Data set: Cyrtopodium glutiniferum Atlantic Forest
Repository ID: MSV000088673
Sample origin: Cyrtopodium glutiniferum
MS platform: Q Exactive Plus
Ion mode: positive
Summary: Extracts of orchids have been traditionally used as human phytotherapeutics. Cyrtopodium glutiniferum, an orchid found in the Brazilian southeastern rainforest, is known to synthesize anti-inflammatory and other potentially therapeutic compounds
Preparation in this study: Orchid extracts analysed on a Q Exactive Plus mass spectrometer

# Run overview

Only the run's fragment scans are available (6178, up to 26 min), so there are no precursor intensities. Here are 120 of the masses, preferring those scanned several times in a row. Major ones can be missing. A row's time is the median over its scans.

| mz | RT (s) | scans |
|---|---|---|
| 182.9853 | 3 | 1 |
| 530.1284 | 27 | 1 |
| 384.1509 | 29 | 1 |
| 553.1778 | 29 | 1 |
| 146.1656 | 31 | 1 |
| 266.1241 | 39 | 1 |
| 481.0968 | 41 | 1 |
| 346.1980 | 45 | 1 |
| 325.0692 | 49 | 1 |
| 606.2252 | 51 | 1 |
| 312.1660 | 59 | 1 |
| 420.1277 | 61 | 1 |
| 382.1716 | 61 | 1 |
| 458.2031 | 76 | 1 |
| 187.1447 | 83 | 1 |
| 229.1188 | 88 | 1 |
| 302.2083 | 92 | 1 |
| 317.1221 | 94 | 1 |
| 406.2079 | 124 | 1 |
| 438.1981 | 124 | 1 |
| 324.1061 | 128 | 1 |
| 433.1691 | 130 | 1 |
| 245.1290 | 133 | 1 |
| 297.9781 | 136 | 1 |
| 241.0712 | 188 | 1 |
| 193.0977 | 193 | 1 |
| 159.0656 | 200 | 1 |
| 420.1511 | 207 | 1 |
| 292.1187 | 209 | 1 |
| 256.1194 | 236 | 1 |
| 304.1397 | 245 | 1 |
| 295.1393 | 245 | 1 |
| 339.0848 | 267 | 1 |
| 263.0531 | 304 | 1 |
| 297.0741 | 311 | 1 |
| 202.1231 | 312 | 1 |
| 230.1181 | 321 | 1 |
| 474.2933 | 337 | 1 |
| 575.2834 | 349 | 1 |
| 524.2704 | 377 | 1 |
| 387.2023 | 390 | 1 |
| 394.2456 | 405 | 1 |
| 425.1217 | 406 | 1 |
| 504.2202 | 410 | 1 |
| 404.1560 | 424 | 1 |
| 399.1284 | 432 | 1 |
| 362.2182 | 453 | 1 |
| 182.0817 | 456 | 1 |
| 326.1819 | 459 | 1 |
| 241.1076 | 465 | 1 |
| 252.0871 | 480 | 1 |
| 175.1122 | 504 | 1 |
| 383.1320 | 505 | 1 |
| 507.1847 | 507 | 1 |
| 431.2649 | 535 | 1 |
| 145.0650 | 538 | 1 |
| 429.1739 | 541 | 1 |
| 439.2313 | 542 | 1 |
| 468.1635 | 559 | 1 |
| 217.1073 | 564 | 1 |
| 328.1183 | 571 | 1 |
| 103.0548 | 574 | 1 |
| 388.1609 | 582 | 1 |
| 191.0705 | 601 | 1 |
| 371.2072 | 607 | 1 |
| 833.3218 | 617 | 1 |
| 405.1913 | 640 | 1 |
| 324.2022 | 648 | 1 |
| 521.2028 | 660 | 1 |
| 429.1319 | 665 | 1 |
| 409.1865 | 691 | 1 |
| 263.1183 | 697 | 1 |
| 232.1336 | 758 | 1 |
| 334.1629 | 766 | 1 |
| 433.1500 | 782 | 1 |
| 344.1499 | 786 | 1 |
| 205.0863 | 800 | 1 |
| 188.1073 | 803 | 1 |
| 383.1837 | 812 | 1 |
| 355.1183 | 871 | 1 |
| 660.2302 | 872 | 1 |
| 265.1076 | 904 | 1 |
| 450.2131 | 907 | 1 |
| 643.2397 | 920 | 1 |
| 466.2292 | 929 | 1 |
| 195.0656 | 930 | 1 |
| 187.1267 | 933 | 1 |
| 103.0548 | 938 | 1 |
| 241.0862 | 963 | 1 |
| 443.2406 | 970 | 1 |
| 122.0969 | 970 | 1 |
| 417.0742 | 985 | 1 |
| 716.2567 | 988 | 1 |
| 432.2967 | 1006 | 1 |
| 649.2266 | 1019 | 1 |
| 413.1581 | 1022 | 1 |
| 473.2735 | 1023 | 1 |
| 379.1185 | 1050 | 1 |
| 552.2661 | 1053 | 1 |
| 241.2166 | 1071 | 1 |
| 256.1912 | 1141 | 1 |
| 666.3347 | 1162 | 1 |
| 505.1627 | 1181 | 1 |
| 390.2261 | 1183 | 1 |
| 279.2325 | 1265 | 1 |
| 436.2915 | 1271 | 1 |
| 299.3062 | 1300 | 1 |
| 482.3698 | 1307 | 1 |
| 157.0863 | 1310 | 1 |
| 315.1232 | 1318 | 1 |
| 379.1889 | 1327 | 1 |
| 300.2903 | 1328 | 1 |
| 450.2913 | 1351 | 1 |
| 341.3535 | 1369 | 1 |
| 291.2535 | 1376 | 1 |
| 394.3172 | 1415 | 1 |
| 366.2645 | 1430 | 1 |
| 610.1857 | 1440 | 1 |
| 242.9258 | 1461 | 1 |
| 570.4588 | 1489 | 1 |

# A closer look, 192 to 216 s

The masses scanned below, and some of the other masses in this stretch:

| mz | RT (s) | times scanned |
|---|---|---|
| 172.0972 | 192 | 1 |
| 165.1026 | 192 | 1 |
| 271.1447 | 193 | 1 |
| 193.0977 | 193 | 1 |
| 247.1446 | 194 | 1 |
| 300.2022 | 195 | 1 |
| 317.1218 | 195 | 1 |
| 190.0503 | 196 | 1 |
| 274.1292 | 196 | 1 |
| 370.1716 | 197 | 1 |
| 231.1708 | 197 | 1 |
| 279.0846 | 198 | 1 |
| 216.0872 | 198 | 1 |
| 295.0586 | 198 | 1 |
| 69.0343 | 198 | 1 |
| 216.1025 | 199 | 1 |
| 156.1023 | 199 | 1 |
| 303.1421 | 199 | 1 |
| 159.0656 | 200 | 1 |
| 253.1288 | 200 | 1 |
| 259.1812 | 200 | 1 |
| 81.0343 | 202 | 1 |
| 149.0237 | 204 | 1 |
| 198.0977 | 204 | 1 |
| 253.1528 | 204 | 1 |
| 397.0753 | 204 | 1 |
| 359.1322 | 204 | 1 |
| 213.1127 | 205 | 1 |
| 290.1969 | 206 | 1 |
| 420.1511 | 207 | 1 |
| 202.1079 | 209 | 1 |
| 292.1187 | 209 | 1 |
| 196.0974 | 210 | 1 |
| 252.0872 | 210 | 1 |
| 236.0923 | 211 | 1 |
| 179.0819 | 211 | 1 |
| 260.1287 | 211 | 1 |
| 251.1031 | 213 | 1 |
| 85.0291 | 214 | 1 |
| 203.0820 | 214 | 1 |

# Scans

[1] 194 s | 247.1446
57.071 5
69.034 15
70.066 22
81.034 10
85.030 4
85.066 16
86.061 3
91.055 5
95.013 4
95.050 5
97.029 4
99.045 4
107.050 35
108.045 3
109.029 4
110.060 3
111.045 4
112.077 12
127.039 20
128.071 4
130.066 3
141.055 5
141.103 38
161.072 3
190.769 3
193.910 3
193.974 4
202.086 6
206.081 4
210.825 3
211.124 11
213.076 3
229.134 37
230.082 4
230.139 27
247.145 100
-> Ion formula C14H19N2O2+; adduct and structure open. Confidence 0.93.
Fragment ions: m/z 247.145 C14H19N2O2+ (precursor); m/z 229.134 C14H17N2O+ loss of H2O; m/z 211.124 C14H15N2+ loss of 2 H2O; m/z 202.086 C12H12NO2+ loss of C2H7N; m/z 161.072 C9H9N2O+ loss of C5H10O; m/z 141.103 C7H13N2O+; m/z 130.066 C9H8N+; m/z 128.071 C6H10NO2+; m/z 112.077 C6H10NO+; m/z 111.045 C6H7O2+; m/z 110.060 C6H8NO+; m/z 109.029 C6H5O2+; m/z 108.045 C6H6NO+; m/z 107.050 C7H7O+; m/z 99.045 C5H7O2+; m/z 97.029 C5H5O2+; m/z 95.050 C6H7O+; m/z 95.013 C5H3O2+; m/z 91.055 C7H7+; m/z 86.061 C4H8NO+; m/z 85.066 C5H9O+; m/z 85.030 C4H5O2+; m/z 81.034 C5H5O+; m/z 70.066 C4H8N+; m/z 69.034 C4H5O+; m/z 57.071 C4H9+

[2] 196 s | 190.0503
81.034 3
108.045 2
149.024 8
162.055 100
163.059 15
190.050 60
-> Ion C10H8NO3+, likely [M+H]+ of C10H7NO3; structure open. Confidence 0.87.
Candidates for C10H7NO3 [M+H]+, with the chance of each: Kynurenic acid, O=C(O)c1cc(=O)c2ccccc2[nH]1 0.35; other 0.65
Fragment ions: m/z 190.050 C10H8NO3+ (precursor); m/z 162.055 C9H8NO2+ loss of CO; m/z 149.024 C8H5O3+ loss of C2H3N

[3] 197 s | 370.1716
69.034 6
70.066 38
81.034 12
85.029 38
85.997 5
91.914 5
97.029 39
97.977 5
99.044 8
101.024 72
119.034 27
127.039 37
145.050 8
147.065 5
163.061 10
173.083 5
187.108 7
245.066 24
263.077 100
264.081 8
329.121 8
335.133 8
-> Ion formula C14H28NO10+; adduct and structure open. Confidence 0.99. Likely class: Saccharolipids.
Fragment ions: m/z 173.083 C8H13O4+; m/z 163.061 C6H11O5+; m/z 147.065 C6H11O4+; m/z 145.050 C6H9O4+; m/z 127.039 C6H7O3+; m/z 119.034 C4H7O4+; m/z 101.024 C4H5O3+; m/z 99.044 C5H7O2+; m/z 97.029 C5H5O2+; m/z 85.029 C4H5O2+; m/z 81.034 C5H5O+; m/z 69.034 C4H5O+

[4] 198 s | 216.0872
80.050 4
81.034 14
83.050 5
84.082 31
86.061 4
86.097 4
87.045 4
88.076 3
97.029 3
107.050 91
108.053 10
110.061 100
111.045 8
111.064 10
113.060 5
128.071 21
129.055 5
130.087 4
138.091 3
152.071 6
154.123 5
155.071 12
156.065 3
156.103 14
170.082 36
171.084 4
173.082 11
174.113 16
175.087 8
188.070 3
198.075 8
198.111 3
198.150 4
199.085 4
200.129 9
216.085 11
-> Ion C9H14NO5+, likely [M+H]+ of C9H13NO5; structure open. Confidence 0.85.
Fragment ions: m/z 173.082 C8H13O4+ loss of HNCO; m/z 170.082 C8H12NO3+ loss of CH2O2; m/z 155.071 C8H11O3+ loss of CH3NO2; m/z 152.071 C8H10NO2+ loss of CH2O2 + H2O; m/z 130.087 C6H12NO2+ loss of C3H2O3; m/z 129.055 C6H9O3+ loss of C3H5NO2; m/z 128.071 C6H10NO2+ loss of C3H4O3; m/z 113.060 C6H9O2+; m/z 111.045 C6H7O2+; m/z 110.061 C6H8NO+; m/z 107.050 C7H7O+; m/z 87.045 C4H7O2+; m/z 86.061 C4H8NO+; m/z 84.082 C5H10N+; m/z 83.050 C5H7O+; m/z 81.034 C5H5O+

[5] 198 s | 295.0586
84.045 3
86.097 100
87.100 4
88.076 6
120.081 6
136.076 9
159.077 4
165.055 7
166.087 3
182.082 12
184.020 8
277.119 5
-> Fragments with one fitting formula: 136.076 C8H10NO+, 120.081 C8H10N+, 88.076 C4H10NO+, 86.097 C5H12N+. Possible markers: 86.097 (leucine or isoleucine immonium).

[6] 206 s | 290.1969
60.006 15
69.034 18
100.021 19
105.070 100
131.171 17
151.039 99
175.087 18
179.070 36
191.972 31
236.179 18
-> Ion formula probably C14H28NO5+. Confidence 0.73.
Fragment ions: m/z 151.039 C8H7O3+; m/z 105.070 C8H9+; m/z 69.034 C4H5O+

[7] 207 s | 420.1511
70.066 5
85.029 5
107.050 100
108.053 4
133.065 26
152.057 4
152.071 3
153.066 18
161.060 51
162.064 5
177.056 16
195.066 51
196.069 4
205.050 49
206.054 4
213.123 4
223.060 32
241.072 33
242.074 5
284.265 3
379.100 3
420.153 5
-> Ion C17H26NO11+, likely [M+NH4]+ of C17H22O11; structure open. Confidence 1.00.
Fragment ions: m/z 420.153 C17H26NO11+ (precursor); m/z 241.072 C11H13O6+; m/z 223.060 C11H11O5+; m/z 205.050 C11H9O4+; m/z 195.066 C10H11O4+; m/z 177.056 C10H9O3+; m/z 161.060 C10H9O2+; m/z 133.065 C9H9O+; m/z 107.050 C7H7O+; m/z 85.029 C4H5O2+

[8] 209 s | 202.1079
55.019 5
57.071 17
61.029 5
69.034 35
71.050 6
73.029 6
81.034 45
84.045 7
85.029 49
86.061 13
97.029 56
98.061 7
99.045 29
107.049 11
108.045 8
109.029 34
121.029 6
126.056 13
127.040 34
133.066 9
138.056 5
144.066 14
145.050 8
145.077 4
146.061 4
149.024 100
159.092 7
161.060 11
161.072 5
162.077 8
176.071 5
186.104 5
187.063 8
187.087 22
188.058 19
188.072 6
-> Ion formula probably C9H16NO4+. Confidence 0.79.
Fragment ions: m/z 162.077 C6H12NO4+ loss of C3H4; m/z 145.050 C6H9O4+ loss of C3H7N; m/z 144.066 C6H10NO3+ loss of C3H6O; m/z 138.056 C7H8NO2+; m/z 127.040 C6H7O3+ loss of C3H9NO; m/z 126.056 C6H8NO2+ loss of C3H8O2; m/z 121.029 C7H5O2+; m/z 109.029 C6H5O2+; m/z 108.045 C6H6NO+; m/z 107.049 C7H7O+; m/z 99.045 C5H7O2+; m/z 98.061 C5H8NO+; m/z 97.029 C5H5O2+; m/z 86.061 C4H8NO+; m/z 85.029 C4H5O2+; m/z 84.045 C4H6NO+; m/z 81.034 C5H5O+; m/z 73.029 C3H5O2+; m/z 71.050 C4H7O+; m/z 69.034 C4H5O+; m/z 61.029 C2H5O2+; m/z 57.071 C4H9+; m/z 55.019 C3H3O+

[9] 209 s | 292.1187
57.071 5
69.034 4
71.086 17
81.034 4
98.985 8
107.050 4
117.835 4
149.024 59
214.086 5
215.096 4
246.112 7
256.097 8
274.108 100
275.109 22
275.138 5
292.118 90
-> Fragments with one fitting formula: 149.024 C8H5O3+, 71.086 C5H11+. Possible markers: 149.024 (phthalate).

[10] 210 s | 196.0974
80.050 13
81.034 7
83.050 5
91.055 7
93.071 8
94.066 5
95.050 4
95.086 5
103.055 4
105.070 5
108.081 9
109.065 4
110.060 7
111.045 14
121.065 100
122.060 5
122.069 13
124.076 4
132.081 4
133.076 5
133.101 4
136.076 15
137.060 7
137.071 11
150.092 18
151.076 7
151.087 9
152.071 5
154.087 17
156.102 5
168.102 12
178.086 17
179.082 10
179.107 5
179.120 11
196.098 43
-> Ion C10H14NO3+, likely [M+H]+ of C10H13NO3; structure open. Confidence 0.90.
Fragment ions: m/z 196.098 C10H14NO3+ (precursor); m/z 178.086 C10H12NO2+ loss of H2O; m/z 168.102 C9H14NO2+ loss of CO; m/z 154.087 C8H12NO2+ loss of C2H2O; m/z 152.071 C8H10NO2+ loss of C2H4O; m/z 151.076 C9H11O2+ loss of CH3NO; m/z 150.092 C9H12NO+ loss of CH2O2; m/z 137.060 C8H9O2+ loss of C2H5NO; m/z 136.076 C8H10NO+ loss of C2H4O2; m/z 132.081 C9H10N+ loss of CH2O2 + H2O; m/z 122.060 C7H8NO+ loss of C3H6O2; m/z 121.065 C8H9O+ loss of C2H5NO2; m/z 111.045 C6H7O2+ loss of C4H7NO; m/z 110.060 C6H8NO+ loss of C4H6O2; m/z 109.065 C7H9O+ loss of C3H5NO2; m/z 108.081 C7H10N+ loss of C3H4O3; m/z 105.070 C8H9+ loss of C2H5NO3; m/z 103.055 C8H7+ loss of C2H7NO3; m/z 95.086 C7H11+; m/z 94.066 C6H8N+; m/z 93.071 C7H9+; m/z 91.055 C7H7+; m/z 83.050 C5H7O+; m/z 81.034 C5H5O+; m/z 80.050 C5H6N+

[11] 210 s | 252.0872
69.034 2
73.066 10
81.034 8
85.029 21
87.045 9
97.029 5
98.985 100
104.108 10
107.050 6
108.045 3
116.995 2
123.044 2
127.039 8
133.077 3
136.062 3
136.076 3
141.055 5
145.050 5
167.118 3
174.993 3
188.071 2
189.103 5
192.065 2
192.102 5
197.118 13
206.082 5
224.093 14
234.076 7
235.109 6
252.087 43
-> Ion formula probably C12H14NO5+. The call may need more than this one scan. Much of the strong signal is not assigned to this ion.

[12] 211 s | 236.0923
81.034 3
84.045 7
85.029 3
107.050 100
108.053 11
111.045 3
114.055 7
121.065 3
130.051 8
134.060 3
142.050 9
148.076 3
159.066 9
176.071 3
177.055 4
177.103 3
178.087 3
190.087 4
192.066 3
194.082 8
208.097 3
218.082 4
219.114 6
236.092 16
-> Ion formula C12H14NO4+; adduct and structure open. Confidence 1.00.
Fragment ions: m/z 236.092 C12H14NO4+ (precursor); m/z 194.082 C10H12NO3+ loss of C2H2O; m/z 159.066 C7H11O4+ loss of C5H3N; m/z 142.050 C6H8NO3+ loss of C6H6O; m/z 130.051 C5H8NO3+; m/z 114.055 C5H8NO2+; m/z 107.050 C7H7O+; m/z 84.045 C4H6NO+

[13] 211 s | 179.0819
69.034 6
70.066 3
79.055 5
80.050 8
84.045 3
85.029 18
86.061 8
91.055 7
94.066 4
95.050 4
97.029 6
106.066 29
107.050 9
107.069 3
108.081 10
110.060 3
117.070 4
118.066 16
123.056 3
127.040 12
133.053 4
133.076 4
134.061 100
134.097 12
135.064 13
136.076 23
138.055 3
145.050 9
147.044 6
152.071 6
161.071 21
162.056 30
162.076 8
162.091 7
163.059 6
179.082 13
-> Ion formula C9H11N2O2+; adduct and structure open. Confidence 1.00.
Fragment ions: m/z 179.082 C9H11N2O2+ (precursor); m/z 162.056 C9H8NO2+ loss of NH3; m/z 161.071 C9H9N2O+ loss of H2O; m/z 152.071 C8H10NO2+ loss of HCN; m/z 136.076 C8H10NO+ loss of HNCO; m/z 134.061 C8H8NO+ loss of CH3NO; m/z 133.076 C8H9N2+ loss of CH2O2; m/z 118.066 C8H8N+ loss of CH3NO2; m/z 108.081 C7H10N+ loss of C2HNO2; m/z 107.050 C7H7O+ loss of C2H4N2O; m/z 106.066 C7H8N+ loss of C2H3NO2; m/z 97.029 C5H5O2+ loss of C4H6N2; m/z 95.050 C6H7O+ loss of C3H4N2O; m/z 94.066 C6H8N+ loss of C3H3NO2; m/z 91.055 C7H7+ loss of C2H4N2O2; m/z 86.061 C4H8NO+ loss of C5H3NO; m/z 85.029 C4H5O2+ loss of C5H6N2; m/z 80.050 C5H6N+ loss of C4H5NO2; m/z 79.055 C6H7+; m/z 69.034 C4H5O+

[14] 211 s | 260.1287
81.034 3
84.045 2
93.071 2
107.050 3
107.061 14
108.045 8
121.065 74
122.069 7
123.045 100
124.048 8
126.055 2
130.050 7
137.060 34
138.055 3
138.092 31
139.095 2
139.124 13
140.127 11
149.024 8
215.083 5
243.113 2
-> Ion C15H18NO3+, likely [M+H]+ of C15H17NO3; structure open. Confidence 0.99.
Candidates for C15H17NO3 [M+H]+, with the chance of each: Norbelladine, Oc1ccc(CCNCc2ccc(O)c(O)c2)cc1 0.11; other 0.89
Fragment ions: m/z 149.024 C8H5O3+; m/z 138.092 C8H12NO+; m/z 137.060 C8H9O2+; m/z 130.050 C5H8NO3+; m/z 123.045 C7H7O2+; m/z 121.065 C8H9O+; m/z 108.045 C6H6NO+

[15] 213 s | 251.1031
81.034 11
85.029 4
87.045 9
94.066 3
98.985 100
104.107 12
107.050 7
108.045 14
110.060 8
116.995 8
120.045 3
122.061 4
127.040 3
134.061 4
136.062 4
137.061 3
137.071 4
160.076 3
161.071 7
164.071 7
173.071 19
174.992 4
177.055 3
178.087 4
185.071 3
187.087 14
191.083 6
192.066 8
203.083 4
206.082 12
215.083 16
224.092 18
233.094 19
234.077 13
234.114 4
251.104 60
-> Ion formula probably C12H15N2O4+. Confidence 0.55.
Candidates for C12H14N2O4 [M+H]+, with the chance of each: 2-(furan-2-yl)-5-(2S,3S,4-trihydroxybutyl)pyrazine, OCC(O)C(O)Cc1cnc(-c2ccco2)cn1 0.10; 2-(furan-2-yl)-6-(2S,3S,4-trihydroxybutyl)pyrazine, OCC(O)C(O)Cc1cncc(-c2ccco2)n1 0.10; other 0.80
Fragment ions: m/z 251.104 C12H15N2O4+ (precursor); m/z 234.077 C12H12NO4+ loss of NH3; m/z 233.094 C12H13N2O3+ loss of H2O; m/z 224.092 C11H14NO4+ loss of HCN; m/z 215.083 C12H11N2O2+ loss of 2 H2O; m/z 206.082 C11H12NO3+ loss of CH3NO; m/z 192.066 C10H10NO3+ loss of C2H5NO; m/z 191.083 C10H11N2O2+ loss of C2H4O2; m/z 187.087 C11H11N2O+ loss of CH2O2 + H2O; m/z 178.087 C10H12NO2+ loss of C2H3NO2; m/z 173.071 C10H9N2O+ loss of C2H6O3; m/z 164.071 C9H10NO2+ loss of C3H5NO2; m/z 161.071 C9H9N2O+ loss of C3H6O3; m/z 137.071 C7H9N2O+; m/z 136.062 C4H10NO4+; m/z 134.061 C8H8NO+; m/z 110.060 C6H8NO+; m/z 108.045 C6H6NO+; m/z 107.050 C7H7O+; m/z 87.045 C4H7O2+; m/z 85.029 C4H5O2+; m/z 81.034 C5H5O+

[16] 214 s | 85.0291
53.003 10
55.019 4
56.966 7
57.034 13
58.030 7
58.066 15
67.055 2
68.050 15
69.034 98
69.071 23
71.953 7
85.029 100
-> Ion formula probably C4H5O2+.

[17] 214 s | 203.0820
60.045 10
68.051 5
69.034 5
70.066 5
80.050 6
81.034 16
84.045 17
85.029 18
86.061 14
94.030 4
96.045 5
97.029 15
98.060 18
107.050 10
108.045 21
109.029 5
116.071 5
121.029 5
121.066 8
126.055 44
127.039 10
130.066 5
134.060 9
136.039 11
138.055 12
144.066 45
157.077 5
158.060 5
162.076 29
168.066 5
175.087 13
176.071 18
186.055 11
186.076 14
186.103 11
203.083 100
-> Ion formula probably C11H11N2O2+. Confidence 0.86.
Fragment ions: m/z 203.083 C11H11N2O2+ (precursor); m/z 176.071 C10H10NO2+ loss of HCN; m/z 175.087 C10H11N2O+ loss of CO; m/z 158.060 C10H8NO+ loss of CH3NO; m/z 157.077 C10H9N2+ loss of CH2O2; m/z 138.055 C7H8NO2+ loss of C4H3N; m/z 136.039 C7H6NO2+ loss of C4H5N; m/z 134.060 C8H8NO+ loss of C3H3NO; m/z 130.066 C9H8N+ loss of C2H3NO2; m/z 126.055 C6H8NO2+ loss of C5H3N; m/z 121.066 C8H9O+ loss of C3H2N2O; m/z 121.029 C7H5O2+ loss of C4H6N2; m/z 109.029 C6H5O2+ loss of C5H6N2; m/z 108.045 C6H6NO+ loss of C5H5NO; m/z 107.050 C7H7O+ loss of C4H4N2O; m/z 98.060 C5H8NO+; m/z 97.029 C5H5O2+; m/z 96.045 C5H6NO+; m/z 94.030 C5H4NO+; m/z 85.029 C4H5O2+; m/z 84.045 C4H6NO+; m/z 81.034 C5H5O+; m/z 80.050 C5H6N+; m/z 69.034 C4H5O+; m/z 68.051 C4H6N+; m/z 60.045 C2H6NO+

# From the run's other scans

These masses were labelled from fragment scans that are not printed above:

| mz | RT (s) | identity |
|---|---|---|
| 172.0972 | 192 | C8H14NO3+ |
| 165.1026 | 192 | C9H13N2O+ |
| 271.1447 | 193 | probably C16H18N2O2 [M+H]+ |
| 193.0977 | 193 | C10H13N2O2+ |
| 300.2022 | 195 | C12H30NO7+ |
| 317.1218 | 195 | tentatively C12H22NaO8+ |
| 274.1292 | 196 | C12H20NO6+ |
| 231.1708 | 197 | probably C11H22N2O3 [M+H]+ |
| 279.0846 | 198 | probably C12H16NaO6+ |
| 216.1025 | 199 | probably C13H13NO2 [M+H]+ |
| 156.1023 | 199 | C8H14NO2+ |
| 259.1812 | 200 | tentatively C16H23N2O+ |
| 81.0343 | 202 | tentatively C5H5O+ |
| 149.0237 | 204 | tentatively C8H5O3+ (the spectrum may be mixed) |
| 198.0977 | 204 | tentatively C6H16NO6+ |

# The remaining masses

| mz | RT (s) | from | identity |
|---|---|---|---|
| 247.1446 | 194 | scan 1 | C14H19N2O2+ |
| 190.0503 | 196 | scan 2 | probably C10H7NO3 [M+H]+ |
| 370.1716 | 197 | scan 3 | C14H28NO10+ |
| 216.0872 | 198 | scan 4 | probably C9H13NO5 [M+H]+ |
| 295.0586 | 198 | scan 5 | unlabelled |
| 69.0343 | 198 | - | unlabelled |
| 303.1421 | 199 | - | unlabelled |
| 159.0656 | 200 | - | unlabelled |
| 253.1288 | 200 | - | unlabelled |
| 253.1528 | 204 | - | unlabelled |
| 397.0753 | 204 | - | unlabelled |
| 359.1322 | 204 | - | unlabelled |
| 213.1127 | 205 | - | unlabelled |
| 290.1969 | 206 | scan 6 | tentatively C14H28NO5+ |
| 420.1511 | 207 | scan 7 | probably C17H22O11 [M+NH4]+ |
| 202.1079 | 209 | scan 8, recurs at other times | tentatively C9H16NO4+ (perhaps background, or a peak's tail) |
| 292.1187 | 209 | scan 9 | unlabelled |
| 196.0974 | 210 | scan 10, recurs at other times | probably C10H13NO3 [M+H]+ (perhaps background, or a peak's tail) |
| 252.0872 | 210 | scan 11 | tentatively C12H14NO5+ (the spectrum may be mixed) |
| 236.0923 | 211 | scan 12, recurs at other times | C12H14NO4+ (perhaps background, or a peak's tail) |
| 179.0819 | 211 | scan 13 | C9H11N2O2+ |
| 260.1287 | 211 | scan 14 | probably C15H17NO3 [M+H]+ |
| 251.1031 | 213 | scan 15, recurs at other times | tentatively C12H15N2O4+ (perhaps background, or a peak's tail) |
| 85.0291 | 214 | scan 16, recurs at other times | tentatively C4H5O2+ (perhaps background, or a peak's tail) |
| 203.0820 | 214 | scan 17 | tentatively C11H11N2O2+ |